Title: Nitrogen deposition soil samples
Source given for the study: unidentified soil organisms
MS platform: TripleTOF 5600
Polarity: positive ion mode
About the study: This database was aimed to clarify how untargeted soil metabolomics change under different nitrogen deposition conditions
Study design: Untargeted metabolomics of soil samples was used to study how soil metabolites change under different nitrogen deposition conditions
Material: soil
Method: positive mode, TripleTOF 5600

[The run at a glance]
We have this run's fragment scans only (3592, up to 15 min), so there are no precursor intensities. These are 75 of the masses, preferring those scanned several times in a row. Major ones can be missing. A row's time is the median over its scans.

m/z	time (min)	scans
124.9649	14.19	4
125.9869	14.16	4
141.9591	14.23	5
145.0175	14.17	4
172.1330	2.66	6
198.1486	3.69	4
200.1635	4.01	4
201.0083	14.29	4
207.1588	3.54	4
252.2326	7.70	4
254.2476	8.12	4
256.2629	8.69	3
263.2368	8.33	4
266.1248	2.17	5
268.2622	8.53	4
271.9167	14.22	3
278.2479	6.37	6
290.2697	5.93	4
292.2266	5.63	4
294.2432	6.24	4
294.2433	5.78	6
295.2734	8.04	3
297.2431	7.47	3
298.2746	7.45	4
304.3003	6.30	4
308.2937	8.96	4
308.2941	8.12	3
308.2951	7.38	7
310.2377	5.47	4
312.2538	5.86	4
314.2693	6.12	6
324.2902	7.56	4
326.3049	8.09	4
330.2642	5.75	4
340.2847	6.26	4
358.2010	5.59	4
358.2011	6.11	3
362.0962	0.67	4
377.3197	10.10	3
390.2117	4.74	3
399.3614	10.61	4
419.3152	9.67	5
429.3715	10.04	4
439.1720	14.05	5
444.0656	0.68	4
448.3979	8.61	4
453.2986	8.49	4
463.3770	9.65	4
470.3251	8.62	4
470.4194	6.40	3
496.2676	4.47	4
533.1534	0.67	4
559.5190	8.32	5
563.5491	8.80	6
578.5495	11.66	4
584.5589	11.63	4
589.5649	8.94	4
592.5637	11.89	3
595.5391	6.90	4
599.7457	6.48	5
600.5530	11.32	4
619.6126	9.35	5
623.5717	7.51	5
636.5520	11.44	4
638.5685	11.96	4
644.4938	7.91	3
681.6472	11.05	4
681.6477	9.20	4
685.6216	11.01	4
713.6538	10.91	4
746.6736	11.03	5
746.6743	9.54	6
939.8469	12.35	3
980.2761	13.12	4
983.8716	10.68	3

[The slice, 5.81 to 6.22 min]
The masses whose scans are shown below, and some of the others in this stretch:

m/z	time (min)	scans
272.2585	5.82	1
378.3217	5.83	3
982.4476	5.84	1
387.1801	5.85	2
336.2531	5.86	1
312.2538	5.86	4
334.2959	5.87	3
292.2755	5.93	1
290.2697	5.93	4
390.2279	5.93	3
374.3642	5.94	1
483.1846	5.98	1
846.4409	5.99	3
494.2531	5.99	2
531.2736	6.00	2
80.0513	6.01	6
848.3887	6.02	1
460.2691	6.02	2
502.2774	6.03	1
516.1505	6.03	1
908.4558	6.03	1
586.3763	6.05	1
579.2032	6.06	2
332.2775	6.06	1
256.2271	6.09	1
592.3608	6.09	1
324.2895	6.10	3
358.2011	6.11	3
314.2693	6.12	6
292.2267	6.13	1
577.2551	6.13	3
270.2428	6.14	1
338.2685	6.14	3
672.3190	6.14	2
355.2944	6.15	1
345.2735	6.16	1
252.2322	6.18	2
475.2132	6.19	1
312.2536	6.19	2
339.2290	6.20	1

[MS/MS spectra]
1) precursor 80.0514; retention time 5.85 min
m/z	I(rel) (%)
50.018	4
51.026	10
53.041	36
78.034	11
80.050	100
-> Composition C5H6N+; not identified further.

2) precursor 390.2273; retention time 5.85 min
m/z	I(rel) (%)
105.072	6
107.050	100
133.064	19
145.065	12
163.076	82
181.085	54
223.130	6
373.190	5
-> C22H32NO5+; most likely C22H28O5 as [M+NH4]+. No structure assigned. Confidence 0.89. Class: Benzene and substituted derivatives.
Fragment ions:
- m/z 181.085 C10H13O3+
- m/z 163.076 C10H11O2+
- m/z 145.065 C10H9O+
- m/z 133.064 C9H9O+
- m/z 107.050 C7H7O+
Candidates for C22H28O5 [M+NH4]+, with the chance of each:
- 0.16 CC(C)OCC(O)COc1ccc(Cc2ccc(OCC3CO3)cc2)cc1 (in silico)
- 0.84 none of these

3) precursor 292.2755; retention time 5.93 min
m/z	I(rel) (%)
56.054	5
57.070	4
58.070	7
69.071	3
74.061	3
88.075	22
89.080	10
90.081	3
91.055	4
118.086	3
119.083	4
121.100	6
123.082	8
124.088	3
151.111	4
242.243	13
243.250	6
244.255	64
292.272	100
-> Low-mass fragments fit 91.055 C7H7+, 88.075 C4H10NO+, 57.070 C4H9+.

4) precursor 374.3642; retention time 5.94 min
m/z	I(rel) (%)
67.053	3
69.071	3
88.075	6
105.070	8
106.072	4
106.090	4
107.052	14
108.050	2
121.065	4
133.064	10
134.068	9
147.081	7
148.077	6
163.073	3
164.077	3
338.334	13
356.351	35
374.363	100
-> Low-mass fragments fit 105.070 C8H9+, 88.075 C4H10NO+, 69.071 C5H9+.

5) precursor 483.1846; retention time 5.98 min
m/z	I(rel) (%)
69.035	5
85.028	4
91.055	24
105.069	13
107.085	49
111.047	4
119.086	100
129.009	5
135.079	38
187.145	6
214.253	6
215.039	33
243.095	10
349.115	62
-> Low-mass fragments fit 119.086 C9H11+, 91.055 C7H7+, 69.035 C4H5O+.

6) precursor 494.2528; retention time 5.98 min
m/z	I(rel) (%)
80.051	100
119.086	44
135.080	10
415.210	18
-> Low-mass fragments fit 119.086 C9H11+, 80.051 C5H6N+. Formula candidates: C29H36NO6+ 0.40.

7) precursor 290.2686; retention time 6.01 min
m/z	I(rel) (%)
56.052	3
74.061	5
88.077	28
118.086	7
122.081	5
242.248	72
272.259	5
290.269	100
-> C16H36NO3+; most likely C16H35NO3 as [M+H]+. No structure assigned. Confidence 0.89. Class: Organonitrogen compounds.
Fragment ions:
- m/z 290.269 C16H36NO3+ (precursor)
- m/z 272.259 C16H34NO2+ (H2O lost)
- m/z 242.248 C15H32NO+ (CH4O2 lost)
- m/z 122.081 C4H12NO3+ (C12H24 lost)
- m/z 118.086 C5H12NO2+ (C11H24O lost)
- m/z 88.077 C4H10NO+
- m/z 74.061 C3H8NO+
Candidates for C16H35NO3 [M+H]+, with the chance of each:
- 0.49 N,N-bis(2-hydroxyethyl)dodecan-1-amine oxide, CCCCCCCCCCCC[N+]([O-])(CCO)CCO
- 0.51 none of these

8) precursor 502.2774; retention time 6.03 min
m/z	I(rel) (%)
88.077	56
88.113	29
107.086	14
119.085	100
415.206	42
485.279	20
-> Low-mass fragments fit 107.086 C8H11+, 88.113 C5H14N+, 88.077 C4H10NO+. Formula candidates: C26H41NNaO7+ 0.23.

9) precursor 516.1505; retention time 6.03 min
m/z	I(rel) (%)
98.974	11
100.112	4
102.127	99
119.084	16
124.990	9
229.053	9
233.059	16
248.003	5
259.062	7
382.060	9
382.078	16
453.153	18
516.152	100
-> Low-mass fragments fit 102.127 C6H16N+.

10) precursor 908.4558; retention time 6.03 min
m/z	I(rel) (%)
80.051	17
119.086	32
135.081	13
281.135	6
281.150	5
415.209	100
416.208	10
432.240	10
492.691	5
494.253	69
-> Low-mass fragments fit 119.086 C9H11+, 80.051 C5H6N+.

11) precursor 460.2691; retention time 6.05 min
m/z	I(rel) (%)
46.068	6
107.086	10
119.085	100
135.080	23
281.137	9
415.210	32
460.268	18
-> Neutral losses: C2H7N to 415.210. Low-mass fragments fit 107.086 C8H11+. Formula candidates: C26H38NO6+ 0.43.

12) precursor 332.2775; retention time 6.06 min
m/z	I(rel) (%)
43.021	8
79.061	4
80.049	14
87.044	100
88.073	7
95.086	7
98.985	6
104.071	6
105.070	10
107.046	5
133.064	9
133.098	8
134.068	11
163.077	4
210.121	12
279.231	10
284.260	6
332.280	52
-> Tentative composition C18H38NO4+. This scan alone may not settle the call. Confidence 0.73.
Fragment ions:
- m/z 332.280 C18H38NO4+ (precursor)
- m/z 284.260 C17H34NO2+ (CH4O2 lost)
- m/z 279.231 C18H31O2+ (2 H2O + NH3 lost)
- m/z 133.064 C9H9O+
- m/z 105.070 C8H9+
- m/z 95.086 C7H11+
- m/z 87.044 C4H7O2+

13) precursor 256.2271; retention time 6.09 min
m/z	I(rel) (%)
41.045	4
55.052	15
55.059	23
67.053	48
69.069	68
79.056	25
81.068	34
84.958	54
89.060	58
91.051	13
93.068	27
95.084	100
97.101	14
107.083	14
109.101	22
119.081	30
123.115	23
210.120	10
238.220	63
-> Composition C15H30NO2+; not identified further. Much of the strong signal is not assigned to this ion.

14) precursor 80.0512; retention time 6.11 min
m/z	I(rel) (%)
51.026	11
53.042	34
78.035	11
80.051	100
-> Composition C5H6N+; not identified further.

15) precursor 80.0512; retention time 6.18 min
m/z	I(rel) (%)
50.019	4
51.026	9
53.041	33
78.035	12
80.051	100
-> Composition C5H6N+; not identified further.

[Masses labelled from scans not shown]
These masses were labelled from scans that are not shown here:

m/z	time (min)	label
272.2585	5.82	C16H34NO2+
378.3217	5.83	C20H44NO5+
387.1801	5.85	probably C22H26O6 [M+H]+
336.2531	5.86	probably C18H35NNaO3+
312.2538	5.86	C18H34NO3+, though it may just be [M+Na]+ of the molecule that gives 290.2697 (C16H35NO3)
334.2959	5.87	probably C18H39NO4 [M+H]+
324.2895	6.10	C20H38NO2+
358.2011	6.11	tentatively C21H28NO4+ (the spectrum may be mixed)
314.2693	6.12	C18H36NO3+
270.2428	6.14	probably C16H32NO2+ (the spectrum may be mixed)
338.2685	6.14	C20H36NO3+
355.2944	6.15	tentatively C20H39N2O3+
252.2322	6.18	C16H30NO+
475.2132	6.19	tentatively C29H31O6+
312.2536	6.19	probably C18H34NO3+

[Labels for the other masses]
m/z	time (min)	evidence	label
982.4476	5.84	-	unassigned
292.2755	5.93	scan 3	unassigned
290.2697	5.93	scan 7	probably C16H35NO3 [M+H]+
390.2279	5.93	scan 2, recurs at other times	probably C22H28O5 [M+NH4]+ (perhaps background, or a peak's tail)
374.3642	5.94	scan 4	unassigned
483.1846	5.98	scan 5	unassigned
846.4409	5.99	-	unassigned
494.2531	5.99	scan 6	unassigned
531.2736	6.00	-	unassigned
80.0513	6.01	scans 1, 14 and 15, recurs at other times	probably C5H6N+ (perhaps background, or a peak's tail)
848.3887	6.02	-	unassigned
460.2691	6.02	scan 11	unassigned
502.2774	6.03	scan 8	unassigned
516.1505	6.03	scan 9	unassigned
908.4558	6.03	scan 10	unassigned
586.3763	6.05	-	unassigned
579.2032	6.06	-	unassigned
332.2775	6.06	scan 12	tentatively C18H38NO4+
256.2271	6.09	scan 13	probably C15H30NO2+ (the spectrum may be mixed)
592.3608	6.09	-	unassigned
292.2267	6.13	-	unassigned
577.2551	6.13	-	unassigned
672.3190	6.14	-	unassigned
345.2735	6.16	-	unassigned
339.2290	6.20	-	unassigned